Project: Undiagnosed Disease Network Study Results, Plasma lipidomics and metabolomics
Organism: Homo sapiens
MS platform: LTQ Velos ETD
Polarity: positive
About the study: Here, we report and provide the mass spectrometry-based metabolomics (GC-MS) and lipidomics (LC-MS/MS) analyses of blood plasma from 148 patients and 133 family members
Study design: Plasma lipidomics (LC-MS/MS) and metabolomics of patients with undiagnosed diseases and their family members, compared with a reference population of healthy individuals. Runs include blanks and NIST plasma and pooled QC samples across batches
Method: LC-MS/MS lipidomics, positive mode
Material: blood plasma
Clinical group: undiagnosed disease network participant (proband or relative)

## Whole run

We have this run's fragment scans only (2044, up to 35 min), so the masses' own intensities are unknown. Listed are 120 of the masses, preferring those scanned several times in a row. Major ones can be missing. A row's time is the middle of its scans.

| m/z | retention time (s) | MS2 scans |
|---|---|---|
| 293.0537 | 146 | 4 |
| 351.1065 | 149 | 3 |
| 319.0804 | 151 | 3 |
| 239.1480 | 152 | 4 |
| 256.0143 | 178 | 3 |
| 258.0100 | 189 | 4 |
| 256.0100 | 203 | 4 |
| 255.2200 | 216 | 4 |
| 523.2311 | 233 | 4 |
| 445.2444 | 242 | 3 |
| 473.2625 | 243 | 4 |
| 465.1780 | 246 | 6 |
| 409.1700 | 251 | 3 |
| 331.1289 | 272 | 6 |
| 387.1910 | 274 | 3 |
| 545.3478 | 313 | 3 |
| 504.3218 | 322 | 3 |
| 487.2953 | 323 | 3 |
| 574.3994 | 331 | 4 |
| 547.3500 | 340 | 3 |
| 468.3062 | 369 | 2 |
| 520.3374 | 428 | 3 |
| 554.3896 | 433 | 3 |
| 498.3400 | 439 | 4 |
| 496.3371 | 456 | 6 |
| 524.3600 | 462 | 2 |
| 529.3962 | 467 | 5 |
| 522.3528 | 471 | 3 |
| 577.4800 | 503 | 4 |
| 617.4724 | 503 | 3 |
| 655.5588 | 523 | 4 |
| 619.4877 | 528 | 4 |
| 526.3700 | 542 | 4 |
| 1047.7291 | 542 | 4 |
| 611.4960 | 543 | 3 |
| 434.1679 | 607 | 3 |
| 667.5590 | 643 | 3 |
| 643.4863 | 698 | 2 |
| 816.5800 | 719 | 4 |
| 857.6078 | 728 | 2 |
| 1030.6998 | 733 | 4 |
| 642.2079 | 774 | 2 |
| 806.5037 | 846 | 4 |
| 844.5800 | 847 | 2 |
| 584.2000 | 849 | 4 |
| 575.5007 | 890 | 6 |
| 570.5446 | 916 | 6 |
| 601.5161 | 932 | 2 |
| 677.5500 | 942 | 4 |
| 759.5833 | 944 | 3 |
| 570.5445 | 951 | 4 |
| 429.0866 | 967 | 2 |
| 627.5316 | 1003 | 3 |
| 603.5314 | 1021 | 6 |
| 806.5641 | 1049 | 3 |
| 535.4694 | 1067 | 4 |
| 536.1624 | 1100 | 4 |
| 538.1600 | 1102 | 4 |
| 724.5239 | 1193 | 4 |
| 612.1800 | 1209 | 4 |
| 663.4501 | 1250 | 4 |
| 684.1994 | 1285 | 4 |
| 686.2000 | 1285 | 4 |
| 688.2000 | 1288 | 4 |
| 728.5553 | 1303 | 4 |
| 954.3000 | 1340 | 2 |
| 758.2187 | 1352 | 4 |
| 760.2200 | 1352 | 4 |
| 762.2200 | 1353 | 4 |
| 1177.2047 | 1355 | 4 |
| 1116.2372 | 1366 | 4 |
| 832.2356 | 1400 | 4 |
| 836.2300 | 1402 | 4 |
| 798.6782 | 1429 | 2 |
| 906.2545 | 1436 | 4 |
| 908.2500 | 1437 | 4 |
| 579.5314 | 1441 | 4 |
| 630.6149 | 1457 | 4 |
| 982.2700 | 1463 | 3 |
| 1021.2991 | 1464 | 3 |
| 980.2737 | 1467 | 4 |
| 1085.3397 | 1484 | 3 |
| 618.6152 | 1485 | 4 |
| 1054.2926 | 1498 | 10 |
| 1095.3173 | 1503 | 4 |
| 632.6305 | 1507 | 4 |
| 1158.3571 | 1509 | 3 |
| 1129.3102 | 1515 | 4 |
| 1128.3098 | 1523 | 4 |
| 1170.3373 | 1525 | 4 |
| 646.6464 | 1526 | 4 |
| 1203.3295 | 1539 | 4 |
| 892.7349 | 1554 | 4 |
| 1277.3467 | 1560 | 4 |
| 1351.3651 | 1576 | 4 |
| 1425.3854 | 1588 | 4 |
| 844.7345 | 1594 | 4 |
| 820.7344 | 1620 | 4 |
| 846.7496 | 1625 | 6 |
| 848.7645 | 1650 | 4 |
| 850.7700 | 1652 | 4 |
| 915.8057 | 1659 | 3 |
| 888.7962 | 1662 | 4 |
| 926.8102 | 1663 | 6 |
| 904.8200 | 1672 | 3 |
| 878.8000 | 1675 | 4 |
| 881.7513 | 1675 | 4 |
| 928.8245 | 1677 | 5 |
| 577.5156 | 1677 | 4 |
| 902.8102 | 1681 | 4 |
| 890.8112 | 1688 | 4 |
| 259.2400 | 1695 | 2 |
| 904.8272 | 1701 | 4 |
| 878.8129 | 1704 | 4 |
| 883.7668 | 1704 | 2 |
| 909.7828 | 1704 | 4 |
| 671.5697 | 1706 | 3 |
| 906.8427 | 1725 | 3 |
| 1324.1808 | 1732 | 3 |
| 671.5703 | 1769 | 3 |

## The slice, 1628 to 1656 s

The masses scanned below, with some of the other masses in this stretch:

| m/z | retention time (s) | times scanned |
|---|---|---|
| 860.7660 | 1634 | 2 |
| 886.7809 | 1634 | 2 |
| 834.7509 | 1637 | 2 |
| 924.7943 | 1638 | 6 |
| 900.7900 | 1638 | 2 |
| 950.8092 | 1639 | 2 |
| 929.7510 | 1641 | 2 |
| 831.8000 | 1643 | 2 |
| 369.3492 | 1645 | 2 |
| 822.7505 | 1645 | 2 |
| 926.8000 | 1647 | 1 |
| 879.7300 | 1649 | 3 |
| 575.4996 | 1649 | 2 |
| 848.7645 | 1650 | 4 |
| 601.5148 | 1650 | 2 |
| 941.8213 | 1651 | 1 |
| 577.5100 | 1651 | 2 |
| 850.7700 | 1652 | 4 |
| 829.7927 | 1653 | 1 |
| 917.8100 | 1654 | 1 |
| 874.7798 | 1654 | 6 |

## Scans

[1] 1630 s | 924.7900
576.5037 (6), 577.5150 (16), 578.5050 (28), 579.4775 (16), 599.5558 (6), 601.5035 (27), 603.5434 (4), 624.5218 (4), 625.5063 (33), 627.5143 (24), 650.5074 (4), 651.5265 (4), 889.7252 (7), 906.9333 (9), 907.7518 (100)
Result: Composition C59H104NO6+; not identified further. What was isolated is the M+2 isotope of that ion.

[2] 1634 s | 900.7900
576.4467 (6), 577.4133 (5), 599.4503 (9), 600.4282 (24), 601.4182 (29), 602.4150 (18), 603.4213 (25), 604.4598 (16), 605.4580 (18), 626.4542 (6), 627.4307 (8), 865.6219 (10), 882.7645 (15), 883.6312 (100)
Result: Ion formula probably C57H104NO6+. What was isolated is the M+2 isotope of that ion.

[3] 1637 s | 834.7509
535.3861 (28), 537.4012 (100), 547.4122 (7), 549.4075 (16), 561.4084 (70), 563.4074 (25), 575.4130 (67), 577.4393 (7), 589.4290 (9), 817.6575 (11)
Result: Composition C52H100NO6+; not identified further. This scan alone may not settle the call. Much of the strong signal is not assigned to this ion.

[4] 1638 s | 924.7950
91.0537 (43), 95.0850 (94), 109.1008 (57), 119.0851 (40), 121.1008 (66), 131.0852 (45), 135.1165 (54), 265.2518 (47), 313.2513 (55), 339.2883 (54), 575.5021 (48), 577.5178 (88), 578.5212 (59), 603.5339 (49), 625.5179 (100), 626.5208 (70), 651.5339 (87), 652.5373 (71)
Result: Level 3: TG 56:6 | C59H102O6 | [M+NH4]+.
Peak assignments: m/z 91.0537 C7H7+ | m/z 95.0850 C7H11+ | m/z 109.1008 C8H13+ | m/z 119.0851 C9H11+ | m/z 121.1008 C9H13+ | m/z 131.0852 C10H11+ | m/z 135.1165 C10H15+ | m/z 265.2518 C18H33O+ | m/z 313.2513 C22H33O+ | m/z 339.2883 C21H39O3+ | m/z 575.5021 C37H67O4+ | m/z 577.5178 C37H69O4+ | m/z 603.5339 C39H71O4+ | m/z 625.5179 C41H69O4+ | m/z 651.5339 C43H71O4+

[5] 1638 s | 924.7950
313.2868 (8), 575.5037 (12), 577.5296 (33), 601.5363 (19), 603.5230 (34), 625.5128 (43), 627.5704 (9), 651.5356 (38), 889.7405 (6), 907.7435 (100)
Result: Composition C59H106NO6+; not identified further.

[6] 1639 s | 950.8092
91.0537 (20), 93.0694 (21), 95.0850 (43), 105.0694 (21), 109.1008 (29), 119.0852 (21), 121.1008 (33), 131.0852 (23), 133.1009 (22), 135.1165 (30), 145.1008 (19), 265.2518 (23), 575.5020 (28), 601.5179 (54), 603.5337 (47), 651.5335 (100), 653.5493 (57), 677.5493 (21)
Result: Level 3: TG 58:7 | C61H104O6 | [M+NH4]+.
Peak assignments: m/z 91.0537 C7H7+ | m/z 93.0694 C7H9+ | m/z 95.0850 C7H11+ | m/z 105.0694 C8H9+ | m/z 109.1008 C8H13+ | m/z 119.0852 C9H11+ | m/z 121.1008 C9H13+ | m/z 131.0852 C10H11+ | m/z 133.1009 C10H13+ | m/z 135.1165 C10H15+ | m/z 145.1008 C11H13+ | m/z 265.2518 C18H33O+ | m/z 575.5020 C37H67O4+ | m/z 601.5179 C39H69O4+ | m/z 603.5337 C39H71O4+ | m/z 651.5335 C43H71O4+ | m/z 653.5493 C43H73O4+ | m/z 677.5493 C45H73O4+

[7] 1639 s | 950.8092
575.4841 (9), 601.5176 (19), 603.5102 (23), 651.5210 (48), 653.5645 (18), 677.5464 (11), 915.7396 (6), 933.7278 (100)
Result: Composition C61H108NO6+; not identified further.

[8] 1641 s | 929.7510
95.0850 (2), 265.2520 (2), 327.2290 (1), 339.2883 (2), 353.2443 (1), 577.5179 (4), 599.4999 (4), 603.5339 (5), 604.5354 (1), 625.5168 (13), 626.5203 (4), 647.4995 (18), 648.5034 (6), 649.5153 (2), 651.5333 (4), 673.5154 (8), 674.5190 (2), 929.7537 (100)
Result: Comes out with scan 4, and the two masses fit one molecule, C59H102O6, as [M+NH4]+ there and [M+Na]+ here. That would make the ion C59H102NaO6+.
Peak assignments: m/z 95.0850 C7H11+ | m/z 265.2520 C18H33O+ | m/z 327.2290 C20H32NaO2+ | m/z 339.2883 C21H39O3+ | m/z 353.2443 C22H34NaO2+ | m/z 577.5179 C37H69O4+ | m/z 603.5339 C39H71O4+ | m/z 651.5333 C43H71O4+ | m/z 673.5154 C43H70NaO4+ | m/z 929.7537 C59H102NaO6+ precursor

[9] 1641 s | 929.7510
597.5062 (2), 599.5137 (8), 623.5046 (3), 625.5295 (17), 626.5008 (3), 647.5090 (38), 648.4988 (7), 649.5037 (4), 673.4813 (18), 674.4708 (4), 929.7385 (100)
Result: Elutes with scan 4, and the two masses fit one molecule, C59H102O6, as [M+NH4]+ there and [M+Na]+ here. The ion is then C59H102NaO6+.

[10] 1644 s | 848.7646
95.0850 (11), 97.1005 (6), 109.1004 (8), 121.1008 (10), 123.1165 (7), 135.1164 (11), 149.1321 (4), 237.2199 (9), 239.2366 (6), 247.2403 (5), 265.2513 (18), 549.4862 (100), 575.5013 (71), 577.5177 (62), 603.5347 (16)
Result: Level 3: TG 50:2 | C53H98O6 | [M+NH4]+.
Peak assignments: m/z 95.0850 C7H11+ | m/z 97.1005 C7H13+ | m/z 109.1004 C8H13+ | m/z 121.1008 C9H13+ | m/z 123.1165 C9H15+ | m/z 135.1164 C10H15+ | m/z 149.1321 C11H17+ | m/z 237.2199 C16H29O+ | m/z 239.2366 C16H31O+ | m/z 247.2403 C18H31+ | m/z 265.2513 C18H33O+ | m/z 549.4862 C35H65O4+ | m/z 575.5013 C37H67O4+ | m/z 577.5177 C37H69O4+ | m/z 603.5347 C39H71O4+

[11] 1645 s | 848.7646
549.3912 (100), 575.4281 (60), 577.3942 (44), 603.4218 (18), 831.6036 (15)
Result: Composition C53H102NO6+; not identified further. This scan alone may not settle the call. Much of the strong signal is not assigned to this ion.

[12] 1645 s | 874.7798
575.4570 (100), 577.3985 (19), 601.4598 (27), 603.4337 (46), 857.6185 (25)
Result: Ion formula probably C55H104NO6+. This scan alone may not settle the call. Much of the strong signal is not assigned to this ion.

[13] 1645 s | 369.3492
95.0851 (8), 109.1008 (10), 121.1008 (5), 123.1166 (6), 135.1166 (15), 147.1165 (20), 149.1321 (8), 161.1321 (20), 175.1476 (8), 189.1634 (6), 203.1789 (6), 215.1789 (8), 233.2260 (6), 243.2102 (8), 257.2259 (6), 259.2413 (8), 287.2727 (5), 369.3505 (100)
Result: Composition C27H45+; not identified further. Confidence 1.00. Likely class: Steroids and steroid derivatives.
Peak assignments: m/z 95.0851 C7H11+ | m/z 109.1008 C8H13+ | m/z 121.1008 C9H13+ | m/z 123.1166 C9H15+ | m/z 135.1166 C10H15+ | m/z 147.1165 C11H15+ | m/z 149.1321 C11H17+ | m/z 161.1321 C12H17+ | m/z 175.1476 C13H19+ | m/z 189.1634 C14H21+ | m/z 203.1789 C15H23+ | m/z 215.1789 C16H23+ | m/z 233.2260 C17H29+ | m/z 243.2102 C18H27+ | m/z 257.2259 C19H29+ | m/z 259.2413 C19H31+ | m/z 287.2727 C21H35+ (loss of C6H10) | m/z 369.3505 C27H45+ precursor

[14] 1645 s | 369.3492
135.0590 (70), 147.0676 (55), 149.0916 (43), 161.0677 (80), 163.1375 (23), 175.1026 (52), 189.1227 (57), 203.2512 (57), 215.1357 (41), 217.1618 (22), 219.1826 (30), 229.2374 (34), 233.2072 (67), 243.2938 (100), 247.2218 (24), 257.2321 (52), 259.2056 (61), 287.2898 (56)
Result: Composition C27H45+; not identified further. This scan alone may not settle the call. Much of the strong signal is not assigned to this ion.

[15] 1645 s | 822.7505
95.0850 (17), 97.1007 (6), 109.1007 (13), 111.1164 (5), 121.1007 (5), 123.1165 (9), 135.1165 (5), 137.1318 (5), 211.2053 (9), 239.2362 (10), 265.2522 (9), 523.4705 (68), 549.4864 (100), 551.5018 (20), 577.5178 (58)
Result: [M+NH4]+ of TG 48:1, C51H96O6 (rule-based lipid annotation). Only the total of carbons and double bonds is known.
Peak assignments: m/z 95.0850 C7H11+ | m/z 97.1007 C7H13+ | m/z 109.1007 C8H13+ | m/z 111.1164 C8H15+ | m/z 121.1007 C9H13+ | m/z 123.1165 C9H15+ | m/z 135.1165 C10H15+ | m/z 137.1318 C10H17+ | m/z 211.2053 C14H27O+ | m/z 239.2362 C16H31O+ | m/z 265.2522 C18H33O+ | m/z 523.4705 C33H63O4+ | m/z 549.4864 C35H65O4+ | m/z 551.5018 C35H67O4+ | m/z 577.5178 C37H69O4+

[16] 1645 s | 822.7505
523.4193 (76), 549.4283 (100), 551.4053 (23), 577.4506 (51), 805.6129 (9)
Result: Ion formula probably C51H100NO6+. This scan alone may not settle the call. Much of the strong signal is not assigned to this ion.

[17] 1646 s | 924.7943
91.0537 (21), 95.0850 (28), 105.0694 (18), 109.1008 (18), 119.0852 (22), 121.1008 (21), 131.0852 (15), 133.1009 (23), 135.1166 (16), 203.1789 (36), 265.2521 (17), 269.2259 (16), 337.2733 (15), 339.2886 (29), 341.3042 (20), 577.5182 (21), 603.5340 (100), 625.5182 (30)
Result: Level 3: TG 56:6 | C59H102O6 | [M+NH4]+. Only the total of carbons and double bonds is known.
Peak assignments: m/z 91.0537 C7H7+ | m/z 95.0850 C7H11+ | m/z 105.0694 C8H9+ | m/z 109.1008 C8H13+ | m/z 119.0852 C9H11+ | m/z 121.1008 C9H13+ | m/z 131.0852 C10H11+ | m/z 133.1009 C10H13+ | m/z 135.1166 C10H15+ | m/z 203.1789 C15H23+ | m/z 265.2521 C18H33O+ | m/z 269.2259 C20H29+ | m/z 337.2733 C21H37O3+ | m/z 339.2886 C21H39O3+ | m/z 341.3042 C21H41O3+ | m/z 577.5182 C37H69O4+ | m/z 603.5340 C39H71O4+ | m/z 625.5182 C41H69O4+

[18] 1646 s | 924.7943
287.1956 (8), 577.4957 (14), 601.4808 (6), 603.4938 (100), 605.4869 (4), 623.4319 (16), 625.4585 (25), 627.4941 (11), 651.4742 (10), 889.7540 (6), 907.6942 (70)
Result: Ion formula probably C59H106NO6+.
Peak assignments: m/z 577.4957 C40H65O2+ | m/z 601.4808 C38H65O5+ | m/z 603.4938 C38H67O5+ | m/z 627.4941 C40H67O5+

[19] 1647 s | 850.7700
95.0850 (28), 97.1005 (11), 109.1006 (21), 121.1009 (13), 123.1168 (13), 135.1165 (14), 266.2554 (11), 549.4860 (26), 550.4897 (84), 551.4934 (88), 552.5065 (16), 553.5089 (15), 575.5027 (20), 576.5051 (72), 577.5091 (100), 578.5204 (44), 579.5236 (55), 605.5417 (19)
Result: Ion formula probably C53H102NO6+. What was isolated is the M+2 isotope of that ion.

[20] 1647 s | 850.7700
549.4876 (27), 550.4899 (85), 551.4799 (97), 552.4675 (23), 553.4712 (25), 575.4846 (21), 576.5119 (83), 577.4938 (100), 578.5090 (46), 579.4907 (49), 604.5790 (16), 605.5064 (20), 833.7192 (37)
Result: Ion formula probably C53H102NO6+. What was isolated is the M+2 isotope of that ion.

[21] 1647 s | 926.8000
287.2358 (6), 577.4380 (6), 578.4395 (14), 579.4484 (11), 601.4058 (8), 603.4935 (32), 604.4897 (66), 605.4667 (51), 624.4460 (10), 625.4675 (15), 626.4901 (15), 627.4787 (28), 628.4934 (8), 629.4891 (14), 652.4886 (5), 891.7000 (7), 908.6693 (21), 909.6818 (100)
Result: Ion formula probably C59H106NO6+. What was isolated is the M+2 isotope of that ion.

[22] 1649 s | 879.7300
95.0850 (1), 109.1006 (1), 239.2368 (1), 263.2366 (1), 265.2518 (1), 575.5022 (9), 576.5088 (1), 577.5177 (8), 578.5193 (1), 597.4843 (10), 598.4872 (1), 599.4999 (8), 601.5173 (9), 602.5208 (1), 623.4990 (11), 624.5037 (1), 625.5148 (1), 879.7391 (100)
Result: Low-mass fragments fit 109.1006 C8H13+, 95.0850 C7H11+. Formula: undetermined. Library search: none.

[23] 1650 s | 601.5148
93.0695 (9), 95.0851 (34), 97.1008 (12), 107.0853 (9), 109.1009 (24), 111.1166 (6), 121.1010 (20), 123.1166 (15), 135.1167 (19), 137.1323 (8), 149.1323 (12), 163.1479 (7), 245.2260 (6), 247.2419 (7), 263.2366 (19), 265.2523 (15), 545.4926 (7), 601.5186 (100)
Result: Ion C39H69O4+, likely [M+H-H2O]+ of C39H70O5; structure open. Confidence 0.85.
Peak assignments: m/z 93.0695 C7H9+ | m/z 95.0851 C7H11+ | m/z 97.1008 C7H13+ | m/z 107.0853 C8H11+ | m/z 109.1009 C8H13+ | m/z 111.1166 C8H15+ | m/z 121.1010 C9H13+ | m/z 123.1166 C9H15+ | m/z 135.1167 C10H15+ | m/z 137.1323 C10H17+ | m/z 149.1323 C11H17+ | m/z 163.1479 C12H19+ | m/z 245.2260 C18H29+ | m/z 247.2419 C18H31+ | m/z 263.2366 C18H31O+ | m/z 265.2523 C18H33O+ | m/z 545.4926 C36H65O3+ (loss of C3H4O) | m/z 601.5186 C39H69O4+ precursor

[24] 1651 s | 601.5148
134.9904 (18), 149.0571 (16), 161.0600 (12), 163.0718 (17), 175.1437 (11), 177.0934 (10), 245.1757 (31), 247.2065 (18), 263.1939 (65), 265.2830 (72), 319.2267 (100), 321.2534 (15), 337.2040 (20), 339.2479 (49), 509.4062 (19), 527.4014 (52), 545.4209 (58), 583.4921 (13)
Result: Ion formula probably C39H69O4+. This scan alone may not settle the call. Much of the strong signal is not assigned to this ion.

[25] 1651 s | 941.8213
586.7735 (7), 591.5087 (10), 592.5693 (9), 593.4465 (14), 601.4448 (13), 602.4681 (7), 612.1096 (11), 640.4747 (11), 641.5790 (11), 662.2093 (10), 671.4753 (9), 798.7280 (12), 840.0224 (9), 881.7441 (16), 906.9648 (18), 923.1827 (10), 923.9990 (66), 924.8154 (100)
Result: Composition C59H109N2O6+; not identified further. Another ion of the same compound would help confirm this.

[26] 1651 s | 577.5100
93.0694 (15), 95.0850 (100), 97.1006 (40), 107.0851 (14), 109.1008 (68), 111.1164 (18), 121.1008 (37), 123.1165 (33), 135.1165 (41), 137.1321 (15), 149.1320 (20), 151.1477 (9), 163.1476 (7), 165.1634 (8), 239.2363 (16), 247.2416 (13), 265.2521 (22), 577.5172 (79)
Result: Low-mass fragments fit 165.1634 C12H21+, 163.1476 C12H19+, 151.1477 C11H19+, 149.1320 C11H17+, 137.1321 C10H17+, 135.1165 C10H15+, 123.1165 C9H15+, 121.1008 C9H13+, 111.1164 C8H15+, 109.1008 C8H13+, 107.0851 C8H11+, 97.1006 C7H13+, 95.0850 C7H11+, 93.0694 C7H9+. Formula: undetermined. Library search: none.

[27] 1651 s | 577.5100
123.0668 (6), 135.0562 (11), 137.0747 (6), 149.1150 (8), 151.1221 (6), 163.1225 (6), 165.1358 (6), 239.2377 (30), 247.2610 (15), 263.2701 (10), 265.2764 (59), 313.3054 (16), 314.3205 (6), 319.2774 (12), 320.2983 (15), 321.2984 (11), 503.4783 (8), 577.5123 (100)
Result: Low-mass fragments fit 163.1225 C10H15N2+, 151.1221 C9H15N2+. Formula: undetermined. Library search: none.

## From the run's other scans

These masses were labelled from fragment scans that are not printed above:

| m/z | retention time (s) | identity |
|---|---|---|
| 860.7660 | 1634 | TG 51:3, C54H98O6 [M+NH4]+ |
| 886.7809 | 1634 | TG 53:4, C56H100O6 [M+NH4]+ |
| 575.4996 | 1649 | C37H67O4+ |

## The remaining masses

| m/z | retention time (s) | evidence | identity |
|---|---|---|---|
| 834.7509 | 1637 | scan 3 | probably C52H100NO6+ (the spectrum may be mixed) |
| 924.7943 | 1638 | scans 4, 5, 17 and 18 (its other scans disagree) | TG 56:6, C59H102O6 [M+NH4]+ |
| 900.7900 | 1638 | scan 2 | perhaps an isotope peak of C57H104NO6+ |
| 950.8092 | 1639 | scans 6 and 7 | TG 58:7, C61H104O6 [M+NH4]+ |
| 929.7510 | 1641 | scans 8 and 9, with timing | probably [M+Na]+ of the molecule that gives 924.7943 (TG 56:6) |
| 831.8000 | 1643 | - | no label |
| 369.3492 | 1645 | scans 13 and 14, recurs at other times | C27H45+ (perhaps background, or a peak's tail) |
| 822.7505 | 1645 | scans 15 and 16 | TG 48:1, C51H96O6 [M+NH4]+ |
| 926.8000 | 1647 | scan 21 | perhaps an isotope peak of C59H106NO6+ |
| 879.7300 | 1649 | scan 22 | no label |
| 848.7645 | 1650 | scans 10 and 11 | TG 50:2, C53H98O6 [M+NH4]+ |
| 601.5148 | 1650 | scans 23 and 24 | probably C39H70O5 [M+H-H2O]+ |
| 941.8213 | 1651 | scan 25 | probably C59H109N2O6+ |
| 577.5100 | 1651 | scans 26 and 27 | no label |
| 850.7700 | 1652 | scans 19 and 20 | perhaps an isotope peak of C53H102NO6+ |
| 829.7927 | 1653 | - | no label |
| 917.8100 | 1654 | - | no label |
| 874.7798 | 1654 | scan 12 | tentatively C55H104NO6+ (the spectrum may be mixed) |

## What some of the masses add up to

- At 1638 s, 2 masses probably come from one molecule, TG 56:6 (C59H102O6): 924.7943 [M+NH4]+ and 929.7510 [M+Na]+.